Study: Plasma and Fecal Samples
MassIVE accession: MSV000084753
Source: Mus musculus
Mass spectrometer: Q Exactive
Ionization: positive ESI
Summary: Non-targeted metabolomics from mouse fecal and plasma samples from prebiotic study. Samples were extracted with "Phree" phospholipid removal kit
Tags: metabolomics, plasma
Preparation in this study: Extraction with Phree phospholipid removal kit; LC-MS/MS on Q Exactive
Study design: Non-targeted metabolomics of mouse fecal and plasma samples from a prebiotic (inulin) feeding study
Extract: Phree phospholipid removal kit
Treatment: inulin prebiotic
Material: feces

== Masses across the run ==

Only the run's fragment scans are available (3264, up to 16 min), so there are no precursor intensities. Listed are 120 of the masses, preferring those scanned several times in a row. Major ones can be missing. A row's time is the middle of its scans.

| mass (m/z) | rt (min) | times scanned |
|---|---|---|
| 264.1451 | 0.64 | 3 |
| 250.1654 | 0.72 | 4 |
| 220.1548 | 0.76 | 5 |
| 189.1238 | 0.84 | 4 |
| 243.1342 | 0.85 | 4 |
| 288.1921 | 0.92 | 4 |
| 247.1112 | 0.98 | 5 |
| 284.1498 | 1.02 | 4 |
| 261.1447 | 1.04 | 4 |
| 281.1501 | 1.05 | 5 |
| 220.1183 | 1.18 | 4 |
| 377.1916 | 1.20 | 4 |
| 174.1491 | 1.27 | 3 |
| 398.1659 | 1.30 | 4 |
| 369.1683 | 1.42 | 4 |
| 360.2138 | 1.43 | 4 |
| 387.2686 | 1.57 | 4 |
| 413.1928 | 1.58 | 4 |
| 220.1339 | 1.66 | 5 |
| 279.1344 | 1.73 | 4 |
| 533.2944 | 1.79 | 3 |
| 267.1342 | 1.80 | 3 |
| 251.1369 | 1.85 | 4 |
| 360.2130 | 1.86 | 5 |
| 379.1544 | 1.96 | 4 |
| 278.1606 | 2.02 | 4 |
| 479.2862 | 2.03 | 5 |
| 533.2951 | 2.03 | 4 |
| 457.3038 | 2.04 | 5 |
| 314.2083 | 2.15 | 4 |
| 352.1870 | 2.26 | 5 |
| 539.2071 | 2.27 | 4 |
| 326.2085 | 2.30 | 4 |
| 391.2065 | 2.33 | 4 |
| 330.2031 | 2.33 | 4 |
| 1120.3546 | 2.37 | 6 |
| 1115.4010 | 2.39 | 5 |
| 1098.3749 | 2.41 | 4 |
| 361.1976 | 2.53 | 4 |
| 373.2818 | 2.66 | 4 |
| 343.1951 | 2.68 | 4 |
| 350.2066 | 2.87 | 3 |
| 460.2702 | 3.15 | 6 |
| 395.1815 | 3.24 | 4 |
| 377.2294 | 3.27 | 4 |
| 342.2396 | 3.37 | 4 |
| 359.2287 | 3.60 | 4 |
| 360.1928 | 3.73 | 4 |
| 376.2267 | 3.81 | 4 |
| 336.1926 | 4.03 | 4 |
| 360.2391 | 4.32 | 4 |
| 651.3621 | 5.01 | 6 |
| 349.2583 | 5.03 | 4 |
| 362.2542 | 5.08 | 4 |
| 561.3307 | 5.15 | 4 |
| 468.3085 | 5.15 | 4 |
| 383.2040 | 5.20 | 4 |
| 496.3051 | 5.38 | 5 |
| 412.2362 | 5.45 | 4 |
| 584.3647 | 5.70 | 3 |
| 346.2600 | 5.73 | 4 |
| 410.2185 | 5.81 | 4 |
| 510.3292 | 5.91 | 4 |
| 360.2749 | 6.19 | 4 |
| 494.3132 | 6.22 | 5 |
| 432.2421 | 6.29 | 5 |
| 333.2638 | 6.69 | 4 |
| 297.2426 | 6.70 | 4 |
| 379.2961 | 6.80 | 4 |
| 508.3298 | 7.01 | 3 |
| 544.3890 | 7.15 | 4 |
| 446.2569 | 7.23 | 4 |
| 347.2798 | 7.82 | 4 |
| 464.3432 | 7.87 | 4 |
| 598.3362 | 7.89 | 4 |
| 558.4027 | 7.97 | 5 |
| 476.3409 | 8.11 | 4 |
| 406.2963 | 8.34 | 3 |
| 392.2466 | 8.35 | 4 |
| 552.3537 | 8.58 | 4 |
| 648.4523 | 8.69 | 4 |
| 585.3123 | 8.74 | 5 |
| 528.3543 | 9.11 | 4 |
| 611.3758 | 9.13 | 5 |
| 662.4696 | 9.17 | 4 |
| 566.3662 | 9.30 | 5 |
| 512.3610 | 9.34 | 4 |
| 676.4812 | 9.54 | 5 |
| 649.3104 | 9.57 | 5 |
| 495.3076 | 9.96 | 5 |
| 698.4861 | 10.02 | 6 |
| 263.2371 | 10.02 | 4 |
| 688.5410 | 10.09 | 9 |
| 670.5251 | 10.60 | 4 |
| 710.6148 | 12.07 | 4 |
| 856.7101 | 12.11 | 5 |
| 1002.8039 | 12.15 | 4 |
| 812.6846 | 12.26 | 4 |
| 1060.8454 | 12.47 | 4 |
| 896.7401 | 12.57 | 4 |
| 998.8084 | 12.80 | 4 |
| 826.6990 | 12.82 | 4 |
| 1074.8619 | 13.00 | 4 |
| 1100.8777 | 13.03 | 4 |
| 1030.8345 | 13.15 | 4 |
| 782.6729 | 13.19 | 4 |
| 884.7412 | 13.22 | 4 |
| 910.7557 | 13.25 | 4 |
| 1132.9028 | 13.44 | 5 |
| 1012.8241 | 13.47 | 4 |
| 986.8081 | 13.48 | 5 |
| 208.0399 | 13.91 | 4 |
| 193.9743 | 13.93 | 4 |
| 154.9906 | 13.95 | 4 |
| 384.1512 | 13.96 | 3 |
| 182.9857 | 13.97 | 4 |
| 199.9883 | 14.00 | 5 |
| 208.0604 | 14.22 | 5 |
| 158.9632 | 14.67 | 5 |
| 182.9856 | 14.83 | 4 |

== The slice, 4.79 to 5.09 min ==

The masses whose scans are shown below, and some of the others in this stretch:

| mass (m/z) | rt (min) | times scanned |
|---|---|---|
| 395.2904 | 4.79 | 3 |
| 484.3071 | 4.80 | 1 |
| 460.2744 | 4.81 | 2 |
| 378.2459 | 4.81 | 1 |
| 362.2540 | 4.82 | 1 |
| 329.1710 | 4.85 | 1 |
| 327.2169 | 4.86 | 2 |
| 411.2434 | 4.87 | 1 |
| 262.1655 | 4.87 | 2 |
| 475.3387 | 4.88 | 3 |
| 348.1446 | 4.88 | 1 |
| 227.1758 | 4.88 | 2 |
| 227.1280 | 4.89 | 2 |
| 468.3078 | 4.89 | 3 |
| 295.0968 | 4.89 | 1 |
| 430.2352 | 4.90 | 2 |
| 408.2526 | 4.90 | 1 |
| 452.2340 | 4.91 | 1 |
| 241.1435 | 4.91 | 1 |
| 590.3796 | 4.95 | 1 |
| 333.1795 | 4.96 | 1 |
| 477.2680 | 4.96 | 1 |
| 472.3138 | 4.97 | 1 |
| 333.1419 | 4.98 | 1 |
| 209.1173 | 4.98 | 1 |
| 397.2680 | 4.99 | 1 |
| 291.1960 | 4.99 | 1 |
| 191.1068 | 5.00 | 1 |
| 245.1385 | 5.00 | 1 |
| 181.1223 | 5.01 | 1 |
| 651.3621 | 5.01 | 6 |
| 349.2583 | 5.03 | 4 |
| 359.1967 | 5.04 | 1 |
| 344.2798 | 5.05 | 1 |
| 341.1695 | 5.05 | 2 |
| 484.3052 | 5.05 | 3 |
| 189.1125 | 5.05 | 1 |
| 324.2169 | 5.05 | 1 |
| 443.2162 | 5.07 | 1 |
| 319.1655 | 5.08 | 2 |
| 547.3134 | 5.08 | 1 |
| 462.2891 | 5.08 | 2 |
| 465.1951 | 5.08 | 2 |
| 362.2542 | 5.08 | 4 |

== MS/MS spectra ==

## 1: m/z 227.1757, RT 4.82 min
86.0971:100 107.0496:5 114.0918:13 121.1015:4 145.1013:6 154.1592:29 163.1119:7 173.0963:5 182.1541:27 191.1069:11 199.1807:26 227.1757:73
Ion C12H23N2O2+, likely [M+H]+ of C12H22N2O2; structure open.
Ranked candidates for C12H22N2O2 [M+H]+:
- 0.51 Cyclo(L-leucyl-leucyl), CC(C)CC1NC(=O)C(CC(C)C)NC1=O
- 0.04 Cyclo-(Leu-Ile), CCC(C)C1N=C(O)C(CC(C)C)N=C1O
- 0.45 not listed
Assigned peaks:
- 86.0971: C5H12N+
- 107.0496: C7H7O+
- 114.0918: C6H12NO+
- 121.1015: C9H13+
- 145.1013: C11H13+
- 154.1592: C10H20N+ (C2H3NO2 lost)
- 163.1119: C11H15O+
- 182.1541: C11H20NO+ (CH3NO lost)
- 199.1807: C11H23N2O+ (CO lost)
- 227.1757: C12H23N2O2+ (precursor)

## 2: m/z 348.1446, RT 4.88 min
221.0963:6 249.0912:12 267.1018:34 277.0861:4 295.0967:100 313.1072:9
The ion is C18H22NO6+.
Assigned peaks:
- 221.0963: C16H13O+
- 249.0912: C17H13O2+
- 267.1018: C17H15O3+
- 277.0861: C18H13O3+
- 295.0967: C18H15O4+ (2 H2O + NH3 lost)
- 313.1072: C18H17O5+ (H2O + NH3 lost)

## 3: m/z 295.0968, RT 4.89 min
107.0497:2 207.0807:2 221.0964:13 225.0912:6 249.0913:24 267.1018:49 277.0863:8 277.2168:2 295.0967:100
The ion is C18H15O4+.
Assigned peaks:
- 107.0497: C7H7O+
- 207.0807: C15H11O+ (C3H4O3 lost)
- 221.0964: C16H13O+ (C2H2O3 lost)
- 225.0912: C15H13O2+ (C3H2O2 lost)
- 249.0913: C17H13O2+ (CH2O2 lost)
- 267.1018: C17H15O3+ (CO lost)
- 277.0863: C18H13O3+ (H2O lost)
- 295.0967: C18H15O4+ (precursor)

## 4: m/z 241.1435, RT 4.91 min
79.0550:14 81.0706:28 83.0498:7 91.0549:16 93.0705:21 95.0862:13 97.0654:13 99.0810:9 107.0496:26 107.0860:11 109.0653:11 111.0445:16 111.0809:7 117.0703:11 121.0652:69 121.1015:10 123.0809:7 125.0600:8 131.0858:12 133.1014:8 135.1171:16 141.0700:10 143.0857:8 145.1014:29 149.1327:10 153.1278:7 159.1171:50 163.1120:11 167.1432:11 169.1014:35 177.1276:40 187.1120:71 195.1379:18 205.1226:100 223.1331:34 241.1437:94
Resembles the [M+H]+ spectrum of Isolactarorufin (CC1(C)CC2C(C1)C(C)(O)C13CC1(COC3=O)C2O, m/z 267.1591); the precursor differs by -C2H2. Formula C13H20O4, [M+H]+. The link is tentative.
Assigned peaks:
- 79.0550: C6H7+
- 81.0706: C6H9+
- 91.0549: C7H7+
- 93.0705: C7H9+
- 95.0862: C7H11+
- 107.0496: C7H7O+
- 107.0860: C8H11+
- 109.0653: C7H9O+
- 117.0703: C9H9+
- 121.0652: C8H9O+
- 121.1015: C9H13+
- 131.0858: C10H11+
- 133.1014: C10H13+
- 135.1171: C10H15+
- 141.0700: C11H9+
- 143.0857: C11H11+
- 145.1014: C11H13+
- 149.1327: C11H17+ (C2H4O4 lost)
- 159.1171: C12H15+
- 163.1120: C11H15O+ (C2H6O3 lost)
- 169.1014: C13H13+
- 177.1276: C12H17O+ (CH2O2 + H2O lost)
- 187.1120: C13H15O+ (3 H2O lost)
- 195.1379: C12H19O2+ (CH2O2 lost)
- 205.1226: C13H17O2+ (2 H2O lost)
- 223.1331: C13H19O3+ (H2O lost)
- 241.1437: C13H21O4+ (precursor)

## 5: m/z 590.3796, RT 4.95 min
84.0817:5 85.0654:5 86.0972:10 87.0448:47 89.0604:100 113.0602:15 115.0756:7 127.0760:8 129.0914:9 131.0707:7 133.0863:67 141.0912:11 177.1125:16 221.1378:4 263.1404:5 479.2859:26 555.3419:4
Ion C26H56NO13+, likely [M+NH4]+ of C26H52O13; structure open.
Ranked candidates:
- 0.19 CC(C)(C)OC(=O)COCCOCCOCCOCCOCCOCCOCCOCCOCCOCCO as [M+NH4]+
- 0.07 NCCOCCOCCOCCOCCOCCOCCOCCOCCOCCOCCOCCOCCO as [M+H]+
- 0.05 CCOCCOCCOCCOCCOCCOCCOCCOCCOCCOCCOCCC(=O)OC as [M+NH4]+
- 0.04 OCCOCCOCCOCCOCCOCCNCCOCCOCCOCCOCCOCCOCCO as [M+H]+
- 0.04 C1COCCOCCOCCOCCOCCOCCOCCOCCOCCOCCOCCOCCO1 as [M+NH4]+
- 0.61 not listed
Assigned peaks:
- 85.0654: C5H9O+
- 87.0448: C4H7O2+
- 89.0604: C4H9O2+
- 113.0602: C6H9O2+
- 115.0756: C6H11O2+
- 127.0760: C7H11O2+
- 129.0914: C7H13O2+
- 131.0707: C6H11O3+
- 133.0863: C6H13O3+
- 141.0912: C8H13O2+
- 177.1125: C8H17O4+
- 221.1378: C10H21O5+
- 479.2859: C23H43O10+
- 555.3419: C26H51O12+ (H2O + NH3 lost)

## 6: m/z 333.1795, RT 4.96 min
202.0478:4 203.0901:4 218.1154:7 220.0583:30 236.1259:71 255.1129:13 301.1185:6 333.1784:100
Ion C16H26N2NaO4+, likely [M+Na]+ of C16H26N2O4; structure open.
Ranked candidates for C16H26N2O4 [M+Na]+:
- 0.17 O=C(CCC(=O)N1CCCC1C(=O)O)NC1CCCCCC1
- 0.83 not listed
Assigned peaks:
- 202.0478: C9H9NNaO3+
- 218.1154: C11H17NNaO2+
- 220.0583: C9H11NNaO4+
- 236.1259: C11H19NNaO3+ (C5H7NO lost)
- 333.1784: C16H26N2NaO4+ (precursor)

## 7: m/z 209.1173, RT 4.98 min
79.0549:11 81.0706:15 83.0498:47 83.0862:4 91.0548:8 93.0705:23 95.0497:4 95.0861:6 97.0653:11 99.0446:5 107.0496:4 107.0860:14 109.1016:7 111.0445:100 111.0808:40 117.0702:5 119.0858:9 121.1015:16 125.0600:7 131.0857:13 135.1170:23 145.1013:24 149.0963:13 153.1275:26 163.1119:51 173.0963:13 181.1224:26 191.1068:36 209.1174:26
The ion is C12H17O3+. May be an in-source fragment.
Assigned peaks:
- 79.0549: C6H7+
- 81.0706: C6H9+
- 83.0498: C5H7O+
- 83.0862: C6H11+
- 91.0548: C7H7+
- 93.0705: C7H9+
- 95.0497: C6H7O+
- 95.0861: C7H11+
- 97.0653: C6H9O+
- 99.0446: C5H7O2+
- 107.0496: C7H7O+
- 107.0860: C8H11+
- 109.1016: C8H13+
- 111.0445: C6H7O2+ (C6H10O lost)
- 111.0808: C7H11O+ (C5H6O2 lost)
- 117.0702: C9H9+ (C3H8O3 lost)
- 119.0858: C9H11+ (C3H6O3 lost)
- 121.1015: C9H13+ (C3H4O3 lost)
- 125.0600: C7H9O2+ (C5H8O lost)
- 131.0857: C10H11+ (C2H6O3 lost)
- 135.1170: C10H15+ (C2H2O3 lost)
- 145.1013: C11H13+ (CH2O2 + H2O lost)
- 149.0963: C10H13O+ (C2H4O2 lost)
- 153.1275: C10H17O+ (C2O2 lost)
- 163.1119: C11H15O+ (CH2O2 lost)
- 173.0963: C12H13O+ (2 H2O lost)
- 181.1224: C11H17O2+ (CO lost)
- 191.1068: C12H15O2+ (H2O lost)
- 209.1174: C12H17O3+ (precursor)

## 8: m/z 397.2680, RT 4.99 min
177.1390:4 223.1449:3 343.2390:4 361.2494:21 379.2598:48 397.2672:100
Neutral losses: H2O to 379.2598. Candidate ion formulas, none certain: C21H37N2O5+, score 0.82. If right, neutral C21H36N2O5, [M+H]+. Under C21H37N2O5+: assigned ions: 379.2598 C21H35N2O4+, 361.2494 C21H33N2O3+, 343.2390 C21H31N2O2+, 223.1449 C12H19N2O2+, 177.1390 C11H17N2+. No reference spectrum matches.

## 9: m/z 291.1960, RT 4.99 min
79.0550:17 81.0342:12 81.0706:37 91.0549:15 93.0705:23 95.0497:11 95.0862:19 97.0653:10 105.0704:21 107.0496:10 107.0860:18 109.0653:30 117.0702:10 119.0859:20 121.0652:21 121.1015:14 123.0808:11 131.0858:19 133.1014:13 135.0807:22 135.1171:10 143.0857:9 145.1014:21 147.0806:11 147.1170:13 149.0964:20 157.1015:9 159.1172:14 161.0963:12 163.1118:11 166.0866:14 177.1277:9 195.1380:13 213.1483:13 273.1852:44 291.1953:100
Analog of 8-[3-oxo-2-[(E)-pent-2-enyl]cyclopenten-1-yl]octanoic acid (CCC=CCC1=C(CCCCCCCC(=O)O)CCC1=O); mass difference -2.0157, -H2. So [M+H]+ of C18H26O3. Reads as two fewer hydrogens (one more ring or double bond). The link is tentative.
Assigned peaks:
- 79.0550: C6H7+
- 81.0706: C6H9+
- 91.0549: C7H7+
- 93.0705: C7H9+
- 95.0497: C6H7O+
- 95.0862: C7H11+
- 97.0653: C6H9O+
- 105.0704: C8H9+
- 107.0496: C7H7O+
- 107.0860: C8H11+
- 109.0653: C7H9O+
- 117.0702: C9H9+
- 119.0859: C9H11+
- 121.0652: C8H9O+
- 121.1015: C9H13+
- 123.0808: C8H11O+
- 131.0858: C10H11+
- 133.1014: C10H13+
- 135.0807: C9H11O+
- 135.1171: C10H15+
- 143.0857: C11H11+
- 145.1014: C11H13+
- 147.0806: C10H11O+
- 147.1170: C11H15+
- 149.0964: C10H13O+
- 157.1015: C12H13+
- 159.1172: C12H15+
- 161.0963: C11H13O+
- 163.1118: C11H15O+
- 177.1277: C12H17O+
- 273.1852: C18H25O2+ (H2O lost)
- 291.1953: C18H27O3+ (precursor)

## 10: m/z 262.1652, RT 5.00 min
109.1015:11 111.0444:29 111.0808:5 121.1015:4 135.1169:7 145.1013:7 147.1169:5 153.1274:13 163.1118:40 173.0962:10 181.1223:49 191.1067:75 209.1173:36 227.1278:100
Ion C12H24NO5+, likely [M+NH4]+ of C12H20O5; structure open.
Assigned peaks:
- 109.1015: C8H13+
- 111.0444: C6H7O2+
- 111.0808: C7H11O+
- 121.1015: C9H13+
- 135.1169: C10H15+
- 145.1013: C11H13+
- 147.1169: C11H15+
- 153.1274: C10H17O+
- 163.1118: C11H15O+
- 173.0962: C12H13O+
- 181.1223: C11H17O2+
- 191.1067: C12H15O2+
- 209.1173: C12H17O3+ (2 H2O + NH3 lost)
- 227.1278: C12H19O4+ (H2O + NH3 lost)

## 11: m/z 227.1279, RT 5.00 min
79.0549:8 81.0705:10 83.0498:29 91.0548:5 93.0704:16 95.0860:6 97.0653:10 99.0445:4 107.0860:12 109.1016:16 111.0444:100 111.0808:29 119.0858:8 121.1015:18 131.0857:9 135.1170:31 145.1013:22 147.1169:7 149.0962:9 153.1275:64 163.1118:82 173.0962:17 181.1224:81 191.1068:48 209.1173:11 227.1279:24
Comes out with scan 10, and the two masses fit one molecule, C12H20O5, as [M+NH4]+ there and [M+H-H2O]+ here. So this ion is probably C12H19O4+.
Assigned peaks:
- 79.0549: C6H7+
- 81.0705: C6H9+
- 83.0498: C5H7O+
- 91.0548: C7H7+
- 93.0704: C7H9+
- 95.0860: C7H11+
- 97.0653: C6H9O+
- 99.0445: C5H7O2+
- 107.0860: C8H11+
- 109.1016: C8H13+
- 111.0444: C6H7O2+
- 111.0808: C7H11O+
- 119.0858: C9H11+
- 121.1015: C9H13+
- 131.0857: C10H11+
- 135.1170: C10H15+ (C2H4O4 lost)
- 145.1013: C11H13+
- 147.1169: C11H15+ (CH4O4 lost)
- 149.0962: C10H13O+ (C2H6O3 lost)
- 153.1275: C10H17O+ (C2H2O3 lost)
- 163.1118: C11H15O+ (CH2O2 + H2O lost)
- 173.0962: C12H13O+ (3 H2O lost)
- 181.1224: C11H17O2+ (CH2O2 lost)
- 191.1068: C12H15O2+ (2 H2O lost)
- 209.1173: C12H17O3+ (H2O lost)
- 227.1279: C12H19O4+ (precursor)

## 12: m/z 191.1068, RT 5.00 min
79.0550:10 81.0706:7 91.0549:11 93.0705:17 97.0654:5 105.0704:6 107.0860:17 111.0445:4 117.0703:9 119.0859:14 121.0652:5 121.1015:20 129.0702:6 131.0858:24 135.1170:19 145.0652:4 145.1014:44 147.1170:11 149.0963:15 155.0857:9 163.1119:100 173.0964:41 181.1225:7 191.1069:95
The ion is C12H15O2+.
Assigned peaks:
- 79.0550: C6H7+
- 81.0706: C6H9+
- 91.0549: C7H7+
- 93.0705: C7H9+ (C5H6O2 lost)
- 97.0654: C6H9O+ (C6H6O lost)
- 105.0704: C8H9+ (C4H6O2 lost)
- 107.0860: C8H11+ (C4H4O2 lost)
- 111.0445: C6H7O2+ (C6H8 lost)
- 117.0703: C9H9+ (C3H6O2 lost)
- 119.0859: C9H11+ (C3H4O2 lost)
- 121.0652: C8H9O+ (C4H6O lost)
- 121.1015: C9H13+ (C3H2O2 lost)
- 129.0702: C10H9+ (C2H6O2 lost)
- 131.0858: C10H11+ (C2H4O2 lost)
- 135.1170: C10H15+ (C2O2 lost)
- 145.0652: C10H9O+ (C2H6O lost)
- 145.1014: C11H13+ (CH2O2 lost)
- 147.1170: C11H15+ (CO2 lost)
- 149.0963: C10H13O+ (C2H2O lost)
- 155.0857: C12H11+ (2 H2O lost)
- 163.1119: C11H15O+ (CO lost)
- 173.0964: C12H13O+ (H2O lost)
- 191.1069: C12H15O2+ (precursor)

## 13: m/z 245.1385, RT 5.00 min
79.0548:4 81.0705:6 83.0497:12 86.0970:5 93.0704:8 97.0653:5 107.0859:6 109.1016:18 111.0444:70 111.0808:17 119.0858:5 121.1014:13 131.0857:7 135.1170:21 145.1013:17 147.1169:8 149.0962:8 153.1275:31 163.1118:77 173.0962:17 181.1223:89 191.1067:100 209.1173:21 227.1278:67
Ion C12H21O5+, likely [M+H]+ of C12H20O5; structure open.
Ranked candidates for C12H20O5 [M+H]+:
- 0.18 4-Oxododecanedioic acid, O=C(O)CCCCCCCC(=O)CCC(=O)O
- 0.82 not listed
Assigned peaks:
- 79.0548: C6H7+
- 81.0705: C6H9+
- 83.0497: C5H7O+
- 93.0704: C7H9+
- 97.0653: C6H9O+
- 107.0859: C8H11+
- 109.1016: C8H13+
- 111.0444: C6H7O2+
- 111.0808: C7H11O+
- 119.0858: C9H11+
- 121.1014: C9H13+
- 131.0857: C10H11+
- 135.1170: C10H15+
- 145.1013: C11H13+
- 147.1169: C11H15+
- 149.0962: C10H13O+
- 153.1275: C10H17O+ (C2H4O4 lost)
- 163.1118: C11H15O+
- 173.0962: C12H13O+
- 181.1223: C11H17O2+ (CH2O2 + H2O lost)
- 191.1067: C12H15O2+ (3 H2O lost)
- 209.1173: C12H17O3+ (2 H2O lost)
- 227.1278: C12H19O4+ (H2O lost)

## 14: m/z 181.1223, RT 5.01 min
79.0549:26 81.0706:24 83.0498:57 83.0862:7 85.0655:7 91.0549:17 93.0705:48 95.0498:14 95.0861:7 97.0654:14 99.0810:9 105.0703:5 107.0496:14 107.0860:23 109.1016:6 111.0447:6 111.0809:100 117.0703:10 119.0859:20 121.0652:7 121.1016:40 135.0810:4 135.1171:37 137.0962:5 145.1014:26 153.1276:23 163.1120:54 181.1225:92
The ion is C11H17O2+.
Assigned peaks:
- 79.0549: C6H7+
- 81.0706: C6H9+
- 83.0498: C5H7O+ (C6H10O lost)
- 83.0862: C6H11+ (C5H6O2 lost)
- 85.0655: C5H9O+ (C6H8O lost)
- 91.0549: C7H7+ (C4H10O2 lost)
- 93.0705: C7H9+ (C4H8O2 lost)
- 95.0498: C6H7O+ (C5H10O lost)
- 95.0861: C7H11+ (C4H6O2 lost)
- 97.0654: C6H9O+ (C5H8O lost)
- 99.0810: C6H11O+ (C5H6O lost)
- 105.0703: C8H9+ (C3H8O2 lost)
- 107.0496: C7H7O+ (C4H10O lost)
- 107.0860: C8H11+ (C3H6O2 lost)
- 109.1016: C8H13+ (C3H4O2 lost)
- 111.0447: C6H7O2+ (C5H10 lost)
- 111.0809: C7H11O+ (C4H6O lost)
- 117.0703: C9H9+
- 119.0859: C9H11+ (C2H6O2 lost)
- 121.0652: C8H9O+ (C3H8O lost)
- 121.1016: C9H13+ (C2H4O2 lost)
- 135.0810: C9H11O+ (C2H6O lost)
- 135.1171: C10H15+ (CH2O2 lost)
- 137.0962: C9H13O+ (C2H4O lost)
- 145.1014: C11H13+ (2 H2O lost)
- 153.1276: C10H17O+ (CO lost)
- 163.1120: C11H15O+ (H2O lost)
- 181.1225: C11H17O2+ (precursor)

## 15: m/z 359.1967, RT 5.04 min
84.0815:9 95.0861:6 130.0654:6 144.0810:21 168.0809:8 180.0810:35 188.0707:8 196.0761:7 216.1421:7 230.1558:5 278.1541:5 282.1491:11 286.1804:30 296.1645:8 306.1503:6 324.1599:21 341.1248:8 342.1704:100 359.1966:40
Ion formula probably C20H27N2O4+.
Assigned peaks:
- 84.0815: C5H10N+
- 95.0861: C7H11+
- 130.0654: C9H8N+
- 144.0810: C10H10N+
- 168.0809: C12H10N+
- 180.0810: C13H10N+
- 188.0707: C11H10NO2+
- 196.0761: C13H10NO+
- 230.1558: C15H20NO+
- 278.1541: C19H20NO+
- 282.1491: C18H20NO2+ (C2H7NO2 lost)
- 286.1804: C18H24NO2+ (C2H3NO2 lost)
- 296.1645: C19H22NO2+ (CH5NO2 lost)
- 306.1503: C20H20NO2+ (2 H2O + NH3 lost)
- 324.1599: C20H22NO3+ (H2O + NH3 lost)
- 342.1704: C20H24NO4+ (NH3 lost)
- 359.1966: C20H27N2O4+ (precursor)

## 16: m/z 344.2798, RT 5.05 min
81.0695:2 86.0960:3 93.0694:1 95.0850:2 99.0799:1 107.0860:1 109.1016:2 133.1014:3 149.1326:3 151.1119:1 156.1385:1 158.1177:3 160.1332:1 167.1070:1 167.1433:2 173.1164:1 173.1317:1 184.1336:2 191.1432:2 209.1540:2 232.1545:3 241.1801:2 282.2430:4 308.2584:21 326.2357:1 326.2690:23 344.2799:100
Ion formula probably C19H38NO4+.
Assigned peaks:
- 81.0695: C6H9+
- 86.0960: C5H12N+
- 93.0694: C7H9+
- 95.0850: C7H11+
- 99.0799: C6H11O+
- 107.0860: C8H11+
- 109.1016: C8H13+
- 133.1014: C10H13+
- 149.1326: C11H17+
- 151.1119: C10H15O+
- 156.1385: C9H18NO+
- 158.1177: C8H16NO2+
- 160.1332: C8H18NO2+
- 167.1070: C10H15O2+
- 167.1433: C11H19O+
- 184.1336: C10H18NO2+
- 232.1545: C11H22NO4+
- 241.1801: C14H25O3+
- 282.2430: C17H32NO2+ (C2H6O2 lost)
- 308.2584: C19H34NO2+ (2 H2O lost)
- 326.2690: C19H36NO3+ (H2O lost)
- 344.2799: C19H38NO4+ (precursor)

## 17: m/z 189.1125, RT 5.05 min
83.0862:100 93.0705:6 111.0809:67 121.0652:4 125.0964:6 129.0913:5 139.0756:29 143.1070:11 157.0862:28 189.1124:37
The ion is C9H17O4+.
Assigned peaks:
- 83.0862: C6H11+
- 93.0705: C7H9+
- 111.0809: C7H11O+ (C2H6O3 lost)
- 121.0652: C8H9O+
- 125.0964: C8H13O+ (CH2O2 + H2O lost)
- 129.0913: C7H13O2+ (C2H4O2 lost)
- 139.0756: C8H11O2+
- 143.1070: C8H15O2+ (CH2O2 lost)
- 157.0862: C8H13O3+ (CH4O lost)
- 189.1124: C9H17O4+ (precursor)

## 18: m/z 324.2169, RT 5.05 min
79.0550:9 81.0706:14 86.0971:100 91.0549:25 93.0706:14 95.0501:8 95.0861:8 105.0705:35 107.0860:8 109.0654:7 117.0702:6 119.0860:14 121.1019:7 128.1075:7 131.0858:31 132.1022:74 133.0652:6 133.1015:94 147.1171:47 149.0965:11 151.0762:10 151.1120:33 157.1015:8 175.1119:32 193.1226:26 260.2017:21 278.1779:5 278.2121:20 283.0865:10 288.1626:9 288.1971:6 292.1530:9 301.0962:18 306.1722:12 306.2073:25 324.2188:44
Level 3: C18H29NO4 | [M+H]+ | JA-L-Ile or isomer | CCC=CCC1C(=O)CCC1CC(=O)NC(C(=O)O)C(C)CC.
Assigned peaks:
- 79.0550: C6H7+
- 81.0706: C6H9+
- 86.0971: C5H12N+
- 91.0549: C7H7+
- 93.0706: C7H9+
- 95.0501: C6H7O+
- 95.0861: C7H11+
- 105.0705: C8H9+
- 107.0860: C8H11+
- 109.0654: C7H9O+
- 119.0860: C9H11+
- 121.1019: C9H13+
- 128.1075: C7H14NO+
- 131.0858: C10H11+
- 132.1022: C6H14NO2+
- 133.1015: C10H13+
- 147.1171: C11H15+
- 149.0965: C10H13O+
- 151.1120: C10H15O+
- 175.1119: C12H15O+
- 193.1226: C12H17O2+
- 260.2017: C17H26NO+ (CH2O2 + H2O lost)
- 278.2121: C17H28NO2+ (CH2O2 lost)
- 306.2073: C18H28NO3+ (H2O lost)
- 324.2188: C18H30NO4+ (precursor)

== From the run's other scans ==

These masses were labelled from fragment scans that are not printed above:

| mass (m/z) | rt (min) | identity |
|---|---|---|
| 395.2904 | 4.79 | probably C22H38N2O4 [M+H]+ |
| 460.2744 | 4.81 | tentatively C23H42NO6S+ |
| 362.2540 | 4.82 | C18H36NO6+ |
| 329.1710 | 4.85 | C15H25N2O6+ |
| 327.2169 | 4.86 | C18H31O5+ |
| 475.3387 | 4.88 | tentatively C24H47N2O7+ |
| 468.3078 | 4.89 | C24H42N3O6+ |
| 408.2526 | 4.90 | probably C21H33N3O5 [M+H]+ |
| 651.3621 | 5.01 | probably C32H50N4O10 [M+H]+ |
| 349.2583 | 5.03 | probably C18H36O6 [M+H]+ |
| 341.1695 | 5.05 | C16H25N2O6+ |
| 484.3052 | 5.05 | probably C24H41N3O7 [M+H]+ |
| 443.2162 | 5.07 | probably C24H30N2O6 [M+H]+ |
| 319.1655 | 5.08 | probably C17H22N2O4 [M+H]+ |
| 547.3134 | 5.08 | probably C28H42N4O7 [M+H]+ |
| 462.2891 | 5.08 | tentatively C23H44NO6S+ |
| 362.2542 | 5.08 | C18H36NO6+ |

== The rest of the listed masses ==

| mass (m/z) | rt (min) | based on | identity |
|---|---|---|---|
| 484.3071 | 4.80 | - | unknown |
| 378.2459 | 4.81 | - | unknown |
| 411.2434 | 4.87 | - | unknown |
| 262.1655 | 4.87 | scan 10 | probably C12H20O5 [M+NH4]+ |
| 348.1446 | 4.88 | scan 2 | C18H22NO6+ |
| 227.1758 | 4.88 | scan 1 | probably C12H22N2O2 [M+H]+ |
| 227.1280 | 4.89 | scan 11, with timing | probably [M+H-H2O]+ of the molecule that gives 262.1655 (C12H20O5) |
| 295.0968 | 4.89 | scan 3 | C18H15O4+ |
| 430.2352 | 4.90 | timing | probably [M+Na]+ of the molecule that gives 408.2526 (C21H33N3O5) |
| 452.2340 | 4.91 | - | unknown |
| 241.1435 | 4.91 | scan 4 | probably C13H20O4 [M+H]+ |
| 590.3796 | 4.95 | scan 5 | probably C26H52O13 [M+NH4]+ |
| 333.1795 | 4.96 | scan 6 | probably C16H26N2O4 [M+Na]+ |
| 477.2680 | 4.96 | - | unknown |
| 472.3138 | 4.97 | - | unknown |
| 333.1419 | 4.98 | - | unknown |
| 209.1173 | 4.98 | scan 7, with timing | probably [M+H-2H2O]+ of the molecule that gives 245.1385 (C12H20O5) |
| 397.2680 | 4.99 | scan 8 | unknown |
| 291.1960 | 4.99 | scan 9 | probably C18H26O3 [M+H]+ |
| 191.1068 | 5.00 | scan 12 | C12H15O2+ |
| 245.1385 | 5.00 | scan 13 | probably C12H20O5 [M+H]+ |
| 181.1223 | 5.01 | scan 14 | C11H17O2+ |
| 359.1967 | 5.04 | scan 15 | tentatively C20H27N2O4+ |
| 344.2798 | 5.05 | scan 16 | tentatively C19H38NO4+ |
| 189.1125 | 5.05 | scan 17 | C9H17O4+ |
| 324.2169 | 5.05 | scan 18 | tentatively JA-L-Ile or an isomer, C18H29NO4 [M+H]+ |
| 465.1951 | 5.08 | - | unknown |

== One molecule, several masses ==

- At 4.87 min, 2 masses probably come from one molecule, C12H20O5: 262.1655 [M+NH4]+ and 227.1280 [M+H-H2O]+.
- At 4.90 min, 2 masses probably come from one molecule, C21H33N3O5: 408.2526 [M+H]+ and 430.2352 [M+Na]+.
- At 5.00 min, 2 masses probably come from one molecule, C12H20O5: 245.1385 [M+H]+ and 209.1173 [M+H-2H2O]+.